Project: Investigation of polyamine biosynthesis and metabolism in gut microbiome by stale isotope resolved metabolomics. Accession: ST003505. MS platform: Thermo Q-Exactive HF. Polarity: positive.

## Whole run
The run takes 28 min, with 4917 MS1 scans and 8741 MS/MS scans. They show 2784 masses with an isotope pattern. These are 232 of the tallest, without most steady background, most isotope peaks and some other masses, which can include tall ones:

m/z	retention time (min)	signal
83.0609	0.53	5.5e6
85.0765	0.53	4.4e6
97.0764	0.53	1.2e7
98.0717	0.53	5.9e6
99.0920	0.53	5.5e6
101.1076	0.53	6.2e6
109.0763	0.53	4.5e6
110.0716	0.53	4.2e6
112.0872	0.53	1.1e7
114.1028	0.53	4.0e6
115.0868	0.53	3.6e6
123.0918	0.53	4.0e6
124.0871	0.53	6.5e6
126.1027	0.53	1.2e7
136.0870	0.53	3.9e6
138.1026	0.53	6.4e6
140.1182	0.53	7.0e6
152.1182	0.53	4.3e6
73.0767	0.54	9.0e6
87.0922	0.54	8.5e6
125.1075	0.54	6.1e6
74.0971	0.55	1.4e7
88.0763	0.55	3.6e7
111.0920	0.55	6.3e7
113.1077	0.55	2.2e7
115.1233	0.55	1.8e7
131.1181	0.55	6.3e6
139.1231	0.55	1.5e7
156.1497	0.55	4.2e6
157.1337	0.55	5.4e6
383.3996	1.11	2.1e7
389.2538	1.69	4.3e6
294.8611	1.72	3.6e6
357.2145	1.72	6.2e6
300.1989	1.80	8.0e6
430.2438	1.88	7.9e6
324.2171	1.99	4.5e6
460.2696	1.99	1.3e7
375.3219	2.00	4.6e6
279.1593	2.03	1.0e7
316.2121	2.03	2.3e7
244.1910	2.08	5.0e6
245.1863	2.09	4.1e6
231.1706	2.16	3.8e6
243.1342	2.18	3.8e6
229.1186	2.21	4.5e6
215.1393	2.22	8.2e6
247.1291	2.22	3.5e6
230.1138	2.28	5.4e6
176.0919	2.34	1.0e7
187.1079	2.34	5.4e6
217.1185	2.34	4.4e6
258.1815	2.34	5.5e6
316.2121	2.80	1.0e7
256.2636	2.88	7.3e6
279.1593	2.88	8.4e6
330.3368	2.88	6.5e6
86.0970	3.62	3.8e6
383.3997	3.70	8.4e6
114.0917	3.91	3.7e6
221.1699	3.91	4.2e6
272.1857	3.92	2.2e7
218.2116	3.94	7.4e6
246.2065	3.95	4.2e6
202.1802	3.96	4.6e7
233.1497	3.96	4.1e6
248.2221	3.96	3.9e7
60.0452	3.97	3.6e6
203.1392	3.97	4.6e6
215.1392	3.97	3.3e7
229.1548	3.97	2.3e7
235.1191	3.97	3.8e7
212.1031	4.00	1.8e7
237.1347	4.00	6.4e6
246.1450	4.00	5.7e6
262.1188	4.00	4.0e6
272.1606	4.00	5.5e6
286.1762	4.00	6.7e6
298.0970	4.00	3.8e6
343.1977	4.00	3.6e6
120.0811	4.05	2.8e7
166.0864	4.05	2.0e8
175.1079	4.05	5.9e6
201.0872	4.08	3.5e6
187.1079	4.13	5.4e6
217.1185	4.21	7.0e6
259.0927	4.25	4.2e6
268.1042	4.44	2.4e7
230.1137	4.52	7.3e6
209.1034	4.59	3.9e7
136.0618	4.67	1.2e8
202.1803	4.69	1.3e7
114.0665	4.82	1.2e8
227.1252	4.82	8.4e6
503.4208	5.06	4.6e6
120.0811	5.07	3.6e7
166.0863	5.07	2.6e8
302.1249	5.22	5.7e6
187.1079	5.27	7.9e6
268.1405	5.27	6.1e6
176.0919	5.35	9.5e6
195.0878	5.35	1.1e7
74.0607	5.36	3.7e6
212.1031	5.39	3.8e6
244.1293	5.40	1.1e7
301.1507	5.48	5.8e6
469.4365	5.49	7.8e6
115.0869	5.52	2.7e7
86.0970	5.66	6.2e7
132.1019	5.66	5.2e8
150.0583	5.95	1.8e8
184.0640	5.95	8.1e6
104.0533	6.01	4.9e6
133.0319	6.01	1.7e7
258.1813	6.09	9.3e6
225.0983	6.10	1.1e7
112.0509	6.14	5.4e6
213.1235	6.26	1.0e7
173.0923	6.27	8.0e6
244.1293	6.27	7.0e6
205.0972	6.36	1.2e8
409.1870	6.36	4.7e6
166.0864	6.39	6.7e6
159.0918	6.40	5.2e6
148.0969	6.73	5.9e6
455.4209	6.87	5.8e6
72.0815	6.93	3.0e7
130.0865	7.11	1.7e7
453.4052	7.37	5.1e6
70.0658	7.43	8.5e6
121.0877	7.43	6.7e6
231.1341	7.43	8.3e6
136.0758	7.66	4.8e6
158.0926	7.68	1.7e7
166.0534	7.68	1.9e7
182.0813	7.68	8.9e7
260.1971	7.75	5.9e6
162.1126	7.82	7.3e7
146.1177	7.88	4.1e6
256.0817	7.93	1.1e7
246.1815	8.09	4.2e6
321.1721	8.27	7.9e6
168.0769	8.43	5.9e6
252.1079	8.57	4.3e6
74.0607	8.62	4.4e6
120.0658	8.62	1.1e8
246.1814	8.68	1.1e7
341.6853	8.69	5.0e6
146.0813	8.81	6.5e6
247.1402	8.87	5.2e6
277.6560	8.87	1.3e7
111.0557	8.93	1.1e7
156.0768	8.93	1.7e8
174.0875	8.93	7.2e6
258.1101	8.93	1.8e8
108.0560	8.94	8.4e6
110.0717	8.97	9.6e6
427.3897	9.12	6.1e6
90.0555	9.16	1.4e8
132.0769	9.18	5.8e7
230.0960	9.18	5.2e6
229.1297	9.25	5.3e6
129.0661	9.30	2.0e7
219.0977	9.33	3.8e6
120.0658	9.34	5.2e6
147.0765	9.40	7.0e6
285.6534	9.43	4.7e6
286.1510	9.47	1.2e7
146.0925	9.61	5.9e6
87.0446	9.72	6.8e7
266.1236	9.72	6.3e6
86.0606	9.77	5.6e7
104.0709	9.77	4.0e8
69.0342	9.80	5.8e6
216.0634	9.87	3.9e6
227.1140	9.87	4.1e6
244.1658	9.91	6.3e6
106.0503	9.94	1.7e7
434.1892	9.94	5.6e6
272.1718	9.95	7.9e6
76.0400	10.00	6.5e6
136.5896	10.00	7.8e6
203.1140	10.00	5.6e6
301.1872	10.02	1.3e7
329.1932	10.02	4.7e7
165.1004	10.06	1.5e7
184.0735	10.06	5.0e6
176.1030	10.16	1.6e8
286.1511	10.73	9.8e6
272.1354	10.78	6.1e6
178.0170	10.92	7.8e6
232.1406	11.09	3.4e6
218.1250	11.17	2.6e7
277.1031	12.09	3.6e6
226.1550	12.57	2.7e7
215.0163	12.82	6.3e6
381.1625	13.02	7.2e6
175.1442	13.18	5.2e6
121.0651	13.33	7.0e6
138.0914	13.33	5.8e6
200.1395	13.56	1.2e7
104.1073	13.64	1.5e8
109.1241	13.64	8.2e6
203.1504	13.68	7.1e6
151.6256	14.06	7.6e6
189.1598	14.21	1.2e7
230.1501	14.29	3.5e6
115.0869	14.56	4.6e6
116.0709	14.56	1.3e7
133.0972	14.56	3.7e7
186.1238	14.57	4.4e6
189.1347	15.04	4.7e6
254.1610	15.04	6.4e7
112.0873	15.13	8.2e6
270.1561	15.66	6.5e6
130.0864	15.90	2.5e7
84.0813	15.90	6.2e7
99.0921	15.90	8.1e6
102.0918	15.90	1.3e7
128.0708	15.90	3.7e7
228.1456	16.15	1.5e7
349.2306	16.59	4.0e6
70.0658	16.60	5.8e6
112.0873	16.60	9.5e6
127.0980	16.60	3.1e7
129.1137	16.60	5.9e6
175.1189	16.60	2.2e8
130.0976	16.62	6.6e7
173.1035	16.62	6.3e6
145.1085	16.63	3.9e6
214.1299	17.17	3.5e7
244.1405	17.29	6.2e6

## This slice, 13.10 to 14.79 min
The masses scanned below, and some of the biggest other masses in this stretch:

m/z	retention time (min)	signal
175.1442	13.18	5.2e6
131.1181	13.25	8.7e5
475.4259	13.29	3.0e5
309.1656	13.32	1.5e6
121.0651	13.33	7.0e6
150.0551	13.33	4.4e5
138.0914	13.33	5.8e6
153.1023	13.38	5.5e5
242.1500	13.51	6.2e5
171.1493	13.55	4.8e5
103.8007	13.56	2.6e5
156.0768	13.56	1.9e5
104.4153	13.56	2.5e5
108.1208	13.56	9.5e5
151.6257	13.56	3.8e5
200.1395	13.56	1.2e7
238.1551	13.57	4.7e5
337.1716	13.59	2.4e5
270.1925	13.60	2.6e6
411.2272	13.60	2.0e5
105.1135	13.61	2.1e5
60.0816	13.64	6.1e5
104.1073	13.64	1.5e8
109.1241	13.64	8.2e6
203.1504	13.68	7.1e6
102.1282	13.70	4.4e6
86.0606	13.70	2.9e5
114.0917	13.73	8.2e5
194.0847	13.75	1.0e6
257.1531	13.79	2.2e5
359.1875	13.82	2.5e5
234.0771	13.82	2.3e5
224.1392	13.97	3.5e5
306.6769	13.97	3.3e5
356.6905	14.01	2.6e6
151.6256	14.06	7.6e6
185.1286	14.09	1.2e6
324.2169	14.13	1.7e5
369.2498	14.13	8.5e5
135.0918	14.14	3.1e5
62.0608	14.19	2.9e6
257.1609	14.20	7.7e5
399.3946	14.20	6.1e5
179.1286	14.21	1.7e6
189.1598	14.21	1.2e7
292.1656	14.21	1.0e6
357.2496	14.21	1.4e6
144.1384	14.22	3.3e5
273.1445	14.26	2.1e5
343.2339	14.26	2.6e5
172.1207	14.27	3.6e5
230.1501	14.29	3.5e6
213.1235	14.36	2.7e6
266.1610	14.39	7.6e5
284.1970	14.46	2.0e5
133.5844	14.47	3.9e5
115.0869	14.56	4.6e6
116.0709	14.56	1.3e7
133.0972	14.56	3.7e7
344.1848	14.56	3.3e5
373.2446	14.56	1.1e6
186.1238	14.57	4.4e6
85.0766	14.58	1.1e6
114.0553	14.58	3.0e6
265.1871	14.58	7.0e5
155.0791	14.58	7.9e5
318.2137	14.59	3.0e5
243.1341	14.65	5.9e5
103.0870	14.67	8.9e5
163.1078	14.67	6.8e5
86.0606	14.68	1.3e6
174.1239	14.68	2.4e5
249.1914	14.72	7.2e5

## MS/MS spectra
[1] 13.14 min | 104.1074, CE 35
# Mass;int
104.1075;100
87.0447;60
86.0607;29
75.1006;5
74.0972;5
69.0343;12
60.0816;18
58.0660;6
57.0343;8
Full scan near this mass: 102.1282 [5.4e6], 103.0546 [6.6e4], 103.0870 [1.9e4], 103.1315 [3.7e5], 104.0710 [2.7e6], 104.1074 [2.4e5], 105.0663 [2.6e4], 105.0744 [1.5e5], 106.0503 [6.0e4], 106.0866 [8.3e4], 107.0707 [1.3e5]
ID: Composition C5H14NO+; not identified further. The spectrum may be mixed.

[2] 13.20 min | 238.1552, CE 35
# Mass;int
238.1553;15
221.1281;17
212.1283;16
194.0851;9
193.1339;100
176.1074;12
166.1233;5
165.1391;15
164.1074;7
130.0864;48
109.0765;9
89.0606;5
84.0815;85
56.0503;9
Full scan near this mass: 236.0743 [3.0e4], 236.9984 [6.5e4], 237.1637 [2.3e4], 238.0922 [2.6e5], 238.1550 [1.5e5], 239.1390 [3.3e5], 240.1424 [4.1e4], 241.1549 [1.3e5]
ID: Ion C12H20N3O2+, likely [M+H]+ of C12H19N3O2; structure open. Confidence 0.87. Class: Carboxylic acids and derivatives. The spectrum may be mixed.
Chance of each structure for C12H19N3O2 [M+H]+: 2-amino-6-(pyridin-2-ylmethylamino)hexanoic acid, NC(CCCCNCc1ccccn1)C(=O)O: 45% | 1H-azepin-2-yl (2S)-2,6-diaminohexanoate, NCCCCC(N)C(=O)OC1=CC=CC=CN1: 9% | 2-amino-6-(pyridin-3-ylmethylamino)hexanoic acid, NC(CCCCNCc1cccnc1)C(=O)O: 8% | 2-amino-6-(4-aminoanilino)hexanoic acid, Nc1ccc(NCCCCC(N)C(=O)O)cc1: 7% | none of these: 31%
Fragment ions: 56.0503 C3H6N+ loss of C9H14N2O2 | 84.0815 C5H10N+ loss of C7H10N2O2 | 109.0765 C6H9N2+ loss of C6H11NO2 | 130.0864 C6H12NO2+ loss of C6H8N2 | 164.1074 C10H14NO+ loss of C2H6N2O | 165.1391 C10H17N2+ loss of C2H3NO2 | 166.1233 C10H16NO+ loss of C2H4N2O | 176.1074 C11H14NO+ loss of CH6N2O | 193.1339 C11H17N2O+ loss of CH3NO | 238.1553 C12H20N3O2+ precursor

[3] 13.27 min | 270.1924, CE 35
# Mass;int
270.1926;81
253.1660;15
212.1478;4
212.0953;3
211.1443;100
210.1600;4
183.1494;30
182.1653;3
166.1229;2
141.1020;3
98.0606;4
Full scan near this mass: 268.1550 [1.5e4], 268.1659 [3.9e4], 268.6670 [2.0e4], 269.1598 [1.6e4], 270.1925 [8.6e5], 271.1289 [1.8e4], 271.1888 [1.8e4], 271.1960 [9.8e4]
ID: Tentatively cyclo(L-Leu-Arg), CC(C)CC1NC(=O)C(CCCNC(=N)N)NC1=O or a related isomer (C12H23N5O2, [M+H]+). Confidence 0.51. Class: Carboxylic acids and derivatives.
Chance of each structure for C12H23N5O2 [M+H]+: cyclo(L-Leu-Arg), CC(C)CC1NC(=O)C(CCCNC(=N)N)NC1=O: 36% | CCC(C)C1NC(=O)C(CCCNC(=N)N)NC1=O (in silico): 8% | none of these: 56%
Fragment ions: 183.1494 C10H19N2O+ loss of C2H5N3O | 211.1443 C11H19N2O2+ loss of CH5N3 | 253.1660 C12H21N4O2+ loss of NH3 | 270.1926 C12H24N5O2+ precursor

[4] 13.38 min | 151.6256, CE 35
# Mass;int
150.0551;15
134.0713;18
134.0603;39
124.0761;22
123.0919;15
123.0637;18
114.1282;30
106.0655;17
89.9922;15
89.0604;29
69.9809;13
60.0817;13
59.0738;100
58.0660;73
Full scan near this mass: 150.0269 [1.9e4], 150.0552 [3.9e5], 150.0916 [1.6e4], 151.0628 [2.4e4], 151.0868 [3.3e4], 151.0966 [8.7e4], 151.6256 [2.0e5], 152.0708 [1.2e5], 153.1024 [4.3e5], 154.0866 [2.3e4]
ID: Unassigned. The spectrum may be mixed.

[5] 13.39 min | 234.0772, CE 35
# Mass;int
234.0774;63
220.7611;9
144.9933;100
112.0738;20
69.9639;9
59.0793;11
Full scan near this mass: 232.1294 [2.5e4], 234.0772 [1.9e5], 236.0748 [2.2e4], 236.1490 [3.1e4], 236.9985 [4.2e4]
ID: Tentative composition C7H17NNaO4S+. Confidence 0.84. Class: Organic sulfonic acids and derivatives.
Chance of each structure for C7H17NO4S [M+Na]+: C[N+](C)(CCO)CCCS(=O)(=O)[O-]: 24% | none of these: 76%
Fragment ions: 112.0738 C4H11NNaO+ loss of C3H6O3S | 144.9933 C3H6NaO3S+ loss of C4H11NO | 234.0774 C7H17NNaO4S+ precursor

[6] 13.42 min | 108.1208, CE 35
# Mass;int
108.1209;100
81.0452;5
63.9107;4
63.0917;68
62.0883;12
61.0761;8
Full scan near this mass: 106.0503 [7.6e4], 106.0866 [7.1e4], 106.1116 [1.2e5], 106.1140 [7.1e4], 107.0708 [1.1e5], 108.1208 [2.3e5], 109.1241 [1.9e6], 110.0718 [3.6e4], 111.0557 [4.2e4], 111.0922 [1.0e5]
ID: No confident match or formula.

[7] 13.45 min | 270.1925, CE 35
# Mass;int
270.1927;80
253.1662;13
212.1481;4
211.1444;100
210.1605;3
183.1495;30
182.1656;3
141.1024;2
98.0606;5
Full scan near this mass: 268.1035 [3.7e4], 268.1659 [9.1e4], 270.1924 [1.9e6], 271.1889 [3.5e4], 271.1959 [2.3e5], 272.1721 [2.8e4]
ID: Tentatively cyclo(L-Leu-Arg), CC(C)CC1NC(=O)C(CCCNC(=N)N)NC1=O or a related isomer (C12H23N5O2, [M+H]+). Confidence 0.51. Class: Carboxylic acids and derivatives.
Chance of each structure for C12H23N5O2 [M+H]+: cyclo(L-Leu-Arg), CC(C)CC1NC(=O)C(CCCNC(=N)N)NC1=O: 36% | CCC(C)C1NC(=O)C(CCCNC(=N)N)NC1=O (in silico): 8% | none of these: 56%
Fragment ions: 98.0606 C5H8NO+ loss of C7H16N4O | 183.1495 C10H19N2O+ loss of C2H5N3O | 211.1444 C11H19N2O2+ loss of CH5N3 | 253.1662 C12H21N4O2+ loss of NH3 | 270.1927 C12H24N5O2+ precursor

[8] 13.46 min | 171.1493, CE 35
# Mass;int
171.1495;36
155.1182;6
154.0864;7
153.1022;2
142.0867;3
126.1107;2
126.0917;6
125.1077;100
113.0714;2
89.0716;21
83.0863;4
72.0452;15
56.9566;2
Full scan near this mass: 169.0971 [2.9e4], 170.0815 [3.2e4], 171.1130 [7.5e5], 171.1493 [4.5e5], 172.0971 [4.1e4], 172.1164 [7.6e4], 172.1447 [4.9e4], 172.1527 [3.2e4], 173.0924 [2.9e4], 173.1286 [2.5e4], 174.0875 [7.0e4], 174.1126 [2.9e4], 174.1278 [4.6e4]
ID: Ion C9H19N2O+, likely [M+H]+ of C9H18N2O; structure open. Confidence 0.80. The spectrum may be mixed.
Fragment ions: 72.0452 C3H6NO+ loss of C6H13N | 83.0863 C6H11+ loss of C3H8N2O | 89.0716 C3H9N2O+ loss of C6H10 | 125.1077 C7H13N2+ loss of C2H6O | 126.0917 C7H12NO+ loss of C2H7N | 155.1182 C8H15N2O+ loss of CH4 | 171.1495 C9H19N2O+ precursor

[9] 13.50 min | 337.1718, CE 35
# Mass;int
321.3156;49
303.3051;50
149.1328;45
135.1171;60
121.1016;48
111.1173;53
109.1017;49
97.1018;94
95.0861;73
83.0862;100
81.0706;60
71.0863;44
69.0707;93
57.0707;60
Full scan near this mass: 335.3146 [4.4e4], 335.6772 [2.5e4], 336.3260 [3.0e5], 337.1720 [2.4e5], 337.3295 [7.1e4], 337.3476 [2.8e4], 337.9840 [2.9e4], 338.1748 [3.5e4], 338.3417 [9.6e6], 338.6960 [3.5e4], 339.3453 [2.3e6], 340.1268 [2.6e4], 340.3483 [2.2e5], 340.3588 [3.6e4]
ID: Candidate ion formulas, none certain: C12H25N4O7+ 0.63. Top candidate: [M+H]+ of C12H24N4O7. Assuming C12H25N4O7+: fragments: 135.1171 C10H15+, 121.1016 C9H13+, 111.1173 C8H15+, 109.1017 C8H13+, 97.1018 C7H13+, 95.0861 C7H11+, 83.0862 C6H11+, 81.0706 C6H9+, 71.0863 C5H11+, 69.0707 C5H9+, 57.0707 C4H9+.

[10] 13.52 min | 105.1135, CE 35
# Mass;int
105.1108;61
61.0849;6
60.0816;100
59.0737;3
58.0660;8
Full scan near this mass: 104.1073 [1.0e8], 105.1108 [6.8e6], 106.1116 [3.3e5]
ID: Tentative composition C3H13N4+.

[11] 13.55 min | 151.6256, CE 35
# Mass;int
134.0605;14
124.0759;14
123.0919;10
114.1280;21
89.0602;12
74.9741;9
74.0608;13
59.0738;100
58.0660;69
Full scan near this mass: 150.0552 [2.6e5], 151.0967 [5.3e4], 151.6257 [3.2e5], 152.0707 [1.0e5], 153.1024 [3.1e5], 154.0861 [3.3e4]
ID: Not annotated.

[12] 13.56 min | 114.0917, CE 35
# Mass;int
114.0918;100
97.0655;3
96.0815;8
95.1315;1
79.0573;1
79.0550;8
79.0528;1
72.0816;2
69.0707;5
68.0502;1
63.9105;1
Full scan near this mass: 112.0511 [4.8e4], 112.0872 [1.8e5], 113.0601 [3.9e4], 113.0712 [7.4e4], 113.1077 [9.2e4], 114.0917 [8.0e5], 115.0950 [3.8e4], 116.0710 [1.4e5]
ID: Composition C6H12NO+; not identified further. This scan alone may not settle the call. Confidence 0.98.
Fragment ions: 68.0502 C4H6N+ loss of C2H6O | 69.0707 C5H9+ loss of CH3NO | 72.0816 C4H10N+ loss of C2H2O | 79.0550 C6H7+ loss of H2O + NH3 | 96.0815 C6H10N+ loss of H2O | 97.0655 C6H9O+ loss of NH3 | 114.0918 C6H12NO+ precursor

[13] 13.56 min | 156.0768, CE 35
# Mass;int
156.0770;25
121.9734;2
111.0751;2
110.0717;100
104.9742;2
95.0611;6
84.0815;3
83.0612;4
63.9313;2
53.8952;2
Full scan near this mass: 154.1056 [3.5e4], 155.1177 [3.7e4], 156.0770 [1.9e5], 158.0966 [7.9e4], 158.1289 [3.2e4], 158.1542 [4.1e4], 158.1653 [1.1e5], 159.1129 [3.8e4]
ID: [M+H]+ of C6H9N3O2, probably histidine, NC(Cc1c[nH]cn1)C(=O)O. Confidence 0.89.
Chance of each structure for C6H9N3O2 [M+H]+: histidine, NC(Cc1c[nH]cn1)C(=O)O: 89% | none of these: 11%
Fragment ions: 95.0611 C5H7N2+ loss of CH3NO2 | 110.0717 C5H8N3+ histidine immonium | 156.0770 C6H10N3O2+ precursor

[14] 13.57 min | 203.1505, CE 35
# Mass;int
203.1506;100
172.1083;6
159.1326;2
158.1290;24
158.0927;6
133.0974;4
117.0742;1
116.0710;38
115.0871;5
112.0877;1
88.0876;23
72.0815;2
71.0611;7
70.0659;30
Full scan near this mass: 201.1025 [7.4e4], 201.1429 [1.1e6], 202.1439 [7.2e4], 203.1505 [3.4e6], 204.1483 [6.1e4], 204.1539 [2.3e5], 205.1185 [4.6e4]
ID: [M+H]+ of C8H18N4O2; best candidate, uncertain: Symmetric dimethylarginine, CN=C(NC)NCCCC(N)C(=O)O. Confidence 0.53.
Chance of each structure for C8H18N4O2 [M+H]+: Symmetric dimethylarginine, CN=C(NC)NCCCC(N)C(=O)O: 53% | N,N-dimethylarginine, [H]N=C(NCCCC(N)C(=O)O)N(C)C: 12% | none of these: 35%
Fragment ions: 70.0659 C4H8N+ loss of C4H11N3O2 | 71.0611 C3H7N2+ loss of C5H12N2O2 | 72.0815 C4H10N+ loss of C4H9N3O2 | 88.0876 C3H10N3+ loss of C5H9NO2 | 115.0871 C5H11N2O+ loss of C3H8N2O | 116.0710 C5H10NO2+ loss of C3H9N3 | 133.0974 C5H13N2O2+ loss of C3H6N2 | 158.0927 C6H12N3O2+ loss of C2H7N | 158.1290 C7H16N3O+ loss of CH3NO | 172.1083 C7H14N3O2+ loss of CH5N | 203.1506 C8H19N4O2+ precursor

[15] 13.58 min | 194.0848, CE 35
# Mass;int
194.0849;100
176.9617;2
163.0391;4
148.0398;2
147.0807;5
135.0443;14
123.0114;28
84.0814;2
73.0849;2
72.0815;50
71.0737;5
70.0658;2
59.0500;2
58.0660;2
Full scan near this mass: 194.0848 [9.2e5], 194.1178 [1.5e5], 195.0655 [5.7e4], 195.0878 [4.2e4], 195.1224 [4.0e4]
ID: Tentatively 3-[2-hydroxypropyl(methyl)amino]propane-1-sulfonic acid, CC(O)CN(C)CCCS(=O)(=O)O or a related isomer (C7H17NO4S, [M+H-H2O]+). Confidence 0.50.
Chance of each structure for C7H17NO4S [M+H-H2O]+: 3-[2-hydroxypropyl(methyl)amino]propane-1-sulfonic acid, CC(O)CN(C)CCCS(=O)(=O)O: 27% | C[N+](C)(CCO)CCCS(=O)(=O)[O-]: 3% | none of these: 70%
Fragment ions: 58.0660 C3H8N+ loss of C4H8O3S | 59.0500 C3H7O+ loss of C4H9NO2S | 72.0815 C4H10N+ loss of C3H6O3S | 123.0114 C3H7O3S+ loss of C4H9N | 194.0849 C7H16NO3S+ precursor

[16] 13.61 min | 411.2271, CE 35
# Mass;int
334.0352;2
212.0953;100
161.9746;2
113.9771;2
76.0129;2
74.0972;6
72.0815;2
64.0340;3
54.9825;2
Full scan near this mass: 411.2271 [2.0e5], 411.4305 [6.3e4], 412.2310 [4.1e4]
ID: Candidate ion formulas, none certain: C24H31N2O4+ 0.13. Low-mass fragments fit 74.0972 C4H12N+.

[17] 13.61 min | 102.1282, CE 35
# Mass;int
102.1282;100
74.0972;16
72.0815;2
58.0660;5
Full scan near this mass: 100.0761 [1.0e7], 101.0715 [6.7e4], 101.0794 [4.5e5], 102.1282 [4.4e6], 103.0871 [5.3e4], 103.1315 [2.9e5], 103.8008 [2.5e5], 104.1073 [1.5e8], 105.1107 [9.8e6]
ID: [M+H]+ of C6H15N; best candidate, uncertain: Triethylamine, CCN(CC)CC. Confidence 0.55.
Chance of each structure for C6H15N [M+H]+: Triethylamine, CCN(CC)CC: 55% | none of these: 45%
Fragment ions: 58.0660 C3H8N+ loss of C3H8 | 72.0815 C4H10N+ loss of C2H6 | 74.0972 C4H12N+ loss of C2H4 | 102.1282 C6H16N+ precursor

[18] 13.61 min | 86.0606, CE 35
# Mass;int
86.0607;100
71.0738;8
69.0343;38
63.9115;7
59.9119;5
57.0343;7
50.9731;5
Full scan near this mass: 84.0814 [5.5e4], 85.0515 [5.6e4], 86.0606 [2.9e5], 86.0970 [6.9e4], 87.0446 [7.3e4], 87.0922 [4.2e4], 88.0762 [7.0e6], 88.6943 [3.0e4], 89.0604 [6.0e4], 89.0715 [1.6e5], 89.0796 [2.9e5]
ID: Precursor loses NH3 to 69.0343. Low-mass fragments fit 69.0343 C4H5O+.

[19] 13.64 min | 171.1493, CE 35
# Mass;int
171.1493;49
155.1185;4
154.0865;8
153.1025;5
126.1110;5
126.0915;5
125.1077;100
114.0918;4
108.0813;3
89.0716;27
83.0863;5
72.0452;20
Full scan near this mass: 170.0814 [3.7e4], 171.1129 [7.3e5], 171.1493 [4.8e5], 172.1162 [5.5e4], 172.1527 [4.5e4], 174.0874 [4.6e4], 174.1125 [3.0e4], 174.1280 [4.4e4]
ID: Ion C9H19N2O+, likely [M+H]+ of C9H18N2O; structure open. Confidence 0.80. The spectrum may be mixed.
Fragment ions: 72.0452 C3H6NO+ loss of C6H13N | 83.0863 C6H11+ loss of C3H8N2O | 89.0716 C3H9N2O+ loss of C6H10 | 114.0918 C6H12NO+ loss of C3H7N | 125.1077 C7H13N2+ loss of C2H6O | 126.0915 C7H12NO+ loss of C2H7N | 155.1185 C8H15N2O+ loss of CH4 | 171.1493 C9H19N2O+ precursor

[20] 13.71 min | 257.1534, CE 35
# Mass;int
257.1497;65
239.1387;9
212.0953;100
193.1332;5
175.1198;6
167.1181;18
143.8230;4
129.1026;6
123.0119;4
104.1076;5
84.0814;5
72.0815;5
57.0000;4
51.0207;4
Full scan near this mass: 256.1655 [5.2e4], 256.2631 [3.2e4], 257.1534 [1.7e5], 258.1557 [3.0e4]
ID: Precursor loses C2H7N to 212.0953. Low-mass fragments fit 84.0814 C5H10N+, 72.0815 C4H10N+.

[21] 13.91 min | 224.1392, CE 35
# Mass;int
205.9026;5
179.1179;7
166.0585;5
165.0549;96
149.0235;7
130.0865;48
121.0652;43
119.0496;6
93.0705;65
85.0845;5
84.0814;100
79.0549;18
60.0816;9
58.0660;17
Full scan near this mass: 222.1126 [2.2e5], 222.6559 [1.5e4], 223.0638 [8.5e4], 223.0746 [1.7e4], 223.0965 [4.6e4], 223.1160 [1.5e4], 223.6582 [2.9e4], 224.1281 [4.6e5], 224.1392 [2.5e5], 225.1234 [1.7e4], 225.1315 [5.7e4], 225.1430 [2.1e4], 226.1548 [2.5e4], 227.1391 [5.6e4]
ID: Tentative composition C11H18N3O2+. Another ion of the same compound would help confirm this. Confidence 0.70. The spectrum may be mixed.
Fragment ions: 58.0660 C3H8N+ loss of C8H10N2O2 | 60.0816 C3H10N+ loss of C8H8N2O2 | 79.0549 C6H7+ loss of C5H11N3O2 | 84.0814 C5H10N+ loss of C6H8N2O2 | 93.0705 C7H9+ loss of C4H9N3O2 | 119.0496 C8H7O+ loss of C3H11N3O | 121.0652 C8H9O+ loss of C3H9N3O | 130.0865 C6H12NO2+ loss of C5H6N2 | 179.1179 C10H15N2O+ loss of CH3NO

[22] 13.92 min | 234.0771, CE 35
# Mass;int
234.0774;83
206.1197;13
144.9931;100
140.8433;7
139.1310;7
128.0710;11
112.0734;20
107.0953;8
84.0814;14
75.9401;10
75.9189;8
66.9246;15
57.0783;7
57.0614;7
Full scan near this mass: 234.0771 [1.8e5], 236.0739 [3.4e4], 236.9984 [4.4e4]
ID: Ion C7H17NNaO4S+, likely [M+Na]+ of C7H17NO4S; structure open. This scan alone may not settle the call. Confidence 0.84.
Chance of each structure for C7H17NO4S [M+Na]+: C[N+](C)(CCO)CCCS(=O)(=O)[O-]: 43% | none of these: 57%
Fragment ions: 84.0814 C5H10N+ | 112.0734 C4H11NNaO+ loss of C3H6O3S | 128.0710 C6H10NO2+ | 144.9931 C3H6NaO3S+ loss of C4H11NO | 234.0774 C7H17NNaO4S+ precursor

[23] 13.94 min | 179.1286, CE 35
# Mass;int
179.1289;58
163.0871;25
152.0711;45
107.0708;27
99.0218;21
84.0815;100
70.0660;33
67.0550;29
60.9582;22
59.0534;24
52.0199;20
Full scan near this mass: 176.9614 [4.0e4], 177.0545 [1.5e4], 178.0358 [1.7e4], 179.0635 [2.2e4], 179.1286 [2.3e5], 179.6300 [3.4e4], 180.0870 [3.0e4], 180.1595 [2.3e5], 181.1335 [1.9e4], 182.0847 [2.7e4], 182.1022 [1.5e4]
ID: Low-mass fragments fit 107.0708 C4H11O3+, 84.0815 C5H10N+. Commonly read as 84.0815 (lysine or pipecolate immonium), though other structures fit.

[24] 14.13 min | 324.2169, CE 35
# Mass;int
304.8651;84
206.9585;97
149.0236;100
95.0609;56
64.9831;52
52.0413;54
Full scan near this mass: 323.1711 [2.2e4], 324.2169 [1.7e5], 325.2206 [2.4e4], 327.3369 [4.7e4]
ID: Tentative composition C18H30NO4+. This scan alone may not settle the call. Some main peaks are unassigned, so the spectrum may be mixed.

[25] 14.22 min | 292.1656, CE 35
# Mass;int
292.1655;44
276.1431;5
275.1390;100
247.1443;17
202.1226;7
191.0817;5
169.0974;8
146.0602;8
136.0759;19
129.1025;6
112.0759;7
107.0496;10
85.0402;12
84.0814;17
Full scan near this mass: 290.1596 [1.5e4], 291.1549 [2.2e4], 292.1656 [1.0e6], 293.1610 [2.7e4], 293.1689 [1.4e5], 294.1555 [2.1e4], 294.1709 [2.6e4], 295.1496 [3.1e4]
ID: Ion C15H22N3O3+, likely [M+H]+ of C15H21N3O3; structure open.

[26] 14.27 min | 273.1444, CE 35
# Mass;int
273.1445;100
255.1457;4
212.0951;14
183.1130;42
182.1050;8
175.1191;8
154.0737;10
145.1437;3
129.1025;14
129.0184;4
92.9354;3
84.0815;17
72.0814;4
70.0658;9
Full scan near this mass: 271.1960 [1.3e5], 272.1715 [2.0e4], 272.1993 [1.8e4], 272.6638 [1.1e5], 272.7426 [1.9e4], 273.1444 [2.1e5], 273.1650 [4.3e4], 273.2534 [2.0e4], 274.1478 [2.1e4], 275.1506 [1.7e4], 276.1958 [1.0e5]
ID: Candidate ion formulas, none certain: C12H21N2O5+ 0.77. Top candidate: [M+H]+ of C12H20N2O5. Assuming C12H21N2O5+: fragment formulas: 183.1130 C9H15N2O2+, 129.1025 C6H13N2O+, 129.0184 C5H5O4+, 84.0815 C5H10N+, 72.0814 C4H10N+, 70.0658 C4H8N+. Precursor loses C8H13NO5 to 70.0658.

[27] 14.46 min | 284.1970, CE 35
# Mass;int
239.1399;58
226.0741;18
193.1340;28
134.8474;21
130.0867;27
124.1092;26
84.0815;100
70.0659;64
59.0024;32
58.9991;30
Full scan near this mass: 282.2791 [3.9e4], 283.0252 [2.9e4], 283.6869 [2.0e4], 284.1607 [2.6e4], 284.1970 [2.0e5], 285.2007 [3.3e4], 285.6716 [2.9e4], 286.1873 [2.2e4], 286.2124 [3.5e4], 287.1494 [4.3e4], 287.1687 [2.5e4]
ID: Candidate ion formulas, none certain: C14H26N3O3+ 0.76. Top candidate: [M+H]+ of C14H25N3O3. Assuming C14H26N3O3+: assigned ions: 239.1399 C12H19N2O3+, 193.1340 C11H17N2O+, 130.0867 C6H12NO2+, 84.0815 C5H10N+, 70.0659 C4H8N+. Precursor loses C2H7N to 239.1399, C3H9NO2 to 193.1340.

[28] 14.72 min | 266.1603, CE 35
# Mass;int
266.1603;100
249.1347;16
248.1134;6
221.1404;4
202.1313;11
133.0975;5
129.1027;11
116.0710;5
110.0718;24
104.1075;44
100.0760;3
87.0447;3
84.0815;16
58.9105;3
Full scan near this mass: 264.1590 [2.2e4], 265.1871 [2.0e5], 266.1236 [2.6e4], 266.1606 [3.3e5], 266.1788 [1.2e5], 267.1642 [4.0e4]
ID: Precursor loses NH3 to 249.1347, C6H10O5 to 104.1075. Low-mass fragments fit 133.0975 C5H13N2O2+, 129.1027 C6H13N2O+, 116.0710 C5H10NO2+, 110.0718 C5H8N3+, 104.1075 C5H14NO+, 100.0760 C5H10NO+, 87.0447 C4H7O2+, 84.0815 C5H10N+. Commonly read as 110.0718 (histidine immonium), 104.1075 (choline), 84.0815 (lysine or pipecolate immonium), though other structures fit.

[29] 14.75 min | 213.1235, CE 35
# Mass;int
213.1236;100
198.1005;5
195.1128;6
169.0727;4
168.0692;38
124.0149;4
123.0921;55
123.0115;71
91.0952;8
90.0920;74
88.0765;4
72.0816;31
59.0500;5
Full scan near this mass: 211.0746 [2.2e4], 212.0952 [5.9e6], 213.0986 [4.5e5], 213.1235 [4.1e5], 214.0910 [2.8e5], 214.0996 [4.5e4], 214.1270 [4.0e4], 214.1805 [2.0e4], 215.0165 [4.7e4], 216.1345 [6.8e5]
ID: Tentative composition C10H17N2O3+. Confidence 0.83. The spectrum may be mixed.
Fragment ions: 59.0500 C3H7O+ loss of C7H10N2O2 | 72.0816 C4H10N+ loss of C6H7NO3 | 88.0765 C4H10NO+ loss of C6H7NO2 | 90.0920 C4H12NO+ loss of C6H5NO2 | 123.0921 C7H11N2+ loss of C3H6O3 | 195.1128 C10H15N2O2+ loss of H2O | 213.1236 C10H17N2O3+ precursor

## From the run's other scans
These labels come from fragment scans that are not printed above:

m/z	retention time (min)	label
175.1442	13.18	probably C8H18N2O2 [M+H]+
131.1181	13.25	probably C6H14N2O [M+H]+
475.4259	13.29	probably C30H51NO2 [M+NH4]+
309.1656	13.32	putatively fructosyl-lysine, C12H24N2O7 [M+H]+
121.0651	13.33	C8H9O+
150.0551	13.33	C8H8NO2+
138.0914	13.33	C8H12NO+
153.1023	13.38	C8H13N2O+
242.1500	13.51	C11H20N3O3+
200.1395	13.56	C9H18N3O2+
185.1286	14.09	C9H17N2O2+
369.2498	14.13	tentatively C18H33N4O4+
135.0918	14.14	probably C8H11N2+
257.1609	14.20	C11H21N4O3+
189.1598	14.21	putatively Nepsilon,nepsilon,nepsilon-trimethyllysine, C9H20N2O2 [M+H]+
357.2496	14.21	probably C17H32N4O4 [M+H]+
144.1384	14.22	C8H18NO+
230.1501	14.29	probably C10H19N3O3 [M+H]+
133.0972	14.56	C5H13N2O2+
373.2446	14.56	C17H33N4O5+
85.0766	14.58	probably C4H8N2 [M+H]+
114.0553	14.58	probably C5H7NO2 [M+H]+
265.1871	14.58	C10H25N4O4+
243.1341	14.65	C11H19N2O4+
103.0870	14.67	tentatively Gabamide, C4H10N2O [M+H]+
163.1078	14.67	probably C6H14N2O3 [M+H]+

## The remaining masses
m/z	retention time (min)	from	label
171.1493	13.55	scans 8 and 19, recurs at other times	probably C9H18N2O [M+H]+ (the spectrum may be mixed) (perhaps background, or a peak's tail)
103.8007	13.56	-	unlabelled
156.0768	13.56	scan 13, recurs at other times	likely histidine, C6H9N3O2 [M+H]+ (perhaps background, or a peak's tail)
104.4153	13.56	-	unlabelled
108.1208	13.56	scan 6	unlabelled
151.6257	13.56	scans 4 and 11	unlabelled
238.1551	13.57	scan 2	probably C12H19N3O2 [M+H]+ (the spectrum may be mixed)
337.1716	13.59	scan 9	unlabelled
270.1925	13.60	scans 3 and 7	tentatively cyclo(L-Leu-Arg) or an isomer, C12H23N5O2 [M+H]+
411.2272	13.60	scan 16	unlabelled
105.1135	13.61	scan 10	tentatively C3H13N4+
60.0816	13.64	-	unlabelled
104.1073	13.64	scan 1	probably C5H14NO+ (the spectrum may be mixed)
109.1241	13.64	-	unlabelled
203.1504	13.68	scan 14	tentatively Symmetric dimethylarginine, C8H18N4O2 [M+H]+
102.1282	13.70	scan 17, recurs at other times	tentatively Triethylamine, C6H15N [M+H]+, usually a lab contaminant (perhaps background, or a peak's tail)
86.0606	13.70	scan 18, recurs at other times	unlabelled (perhaps background, or a peak's tail)
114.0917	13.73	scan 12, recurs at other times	probably C6H12NO+ (perhaps background, or a peak's tail)
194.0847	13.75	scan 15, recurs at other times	tentatively 3-[2-hydroxypropyl(methyl)amino]propane-1-sulfonic acid or an isomer, C7H17NO4S [M+H-H2O]+, usually a lab contaminant (perhaps background, or a peak's tail)
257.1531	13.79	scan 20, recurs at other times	unlabelled (perhaps background, or a peak's tail)
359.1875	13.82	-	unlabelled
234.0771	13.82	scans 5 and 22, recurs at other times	probably C7H17NO4S [M+Na]+ (perhaps background, or a peak's tail)
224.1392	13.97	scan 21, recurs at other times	tentatively C11H18N3O2+ (the spectrum may be mixed) (perhaps background, or a peak's tail)
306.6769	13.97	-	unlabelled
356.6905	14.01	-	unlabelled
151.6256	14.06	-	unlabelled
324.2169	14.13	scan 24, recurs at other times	tentatively C18H30NO4+ (the spectrum may be mixed) (perhaps background, or a peak's tail)
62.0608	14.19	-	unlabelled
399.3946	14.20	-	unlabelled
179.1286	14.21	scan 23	unlabelled
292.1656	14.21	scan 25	probably C15H21N3O3 [M+H]+
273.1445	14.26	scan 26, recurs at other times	unlabelled (perhaps background, or a peak's tail)
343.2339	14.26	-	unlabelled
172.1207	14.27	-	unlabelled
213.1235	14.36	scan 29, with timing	probably [M+H-NH3]+ of the molecule that gives 230.1501 (C10H19N3O3)
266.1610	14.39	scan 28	unlabelled
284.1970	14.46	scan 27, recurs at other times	unlabelled (perhaps background, or a peak's tail)
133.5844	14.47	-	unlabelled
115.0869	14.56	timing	probably [M+H-H2O]+ of the molecule that gives 133.0972 (C5H12N2O2)
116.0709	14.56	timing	probably [M+H-NH3]+ of the molecule that gives 133.0972 (C5H12N2O2)
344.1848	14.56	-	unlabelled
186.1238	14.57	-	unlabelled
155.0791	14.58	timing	probably [M+Na]+ of the molecule that gives 133.0972 (C5H12N2O2)
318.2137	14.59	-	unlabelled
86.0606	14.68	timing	probably [M+H-NH3]+ of the molecule that gives 103.0870 (tentatively Gabamide)
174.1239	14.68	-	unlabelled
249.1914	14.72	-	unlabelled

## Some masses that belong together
- At 14.29 min, 2 masses probably come from one molecule, C10H19N3O3: 230.1501 [M+H]+ and 213.1235 [M+H-NH3]+.
- At 14.56 min, 4 masses probably come from one molecule, C5H12N2O2: 133.0972 [M+H]+, 155.0791 [M+Na]+, 115.0869 [M+H-H2O]+ and 116.0709 [M+H-NH3]+.
- At 14.67 min, 2 masses probably come from one molecule, tentatively Gabamide (C4H10N2O): 103.0870 [M+H]+ and 86.0606 [M+H-NH3]+.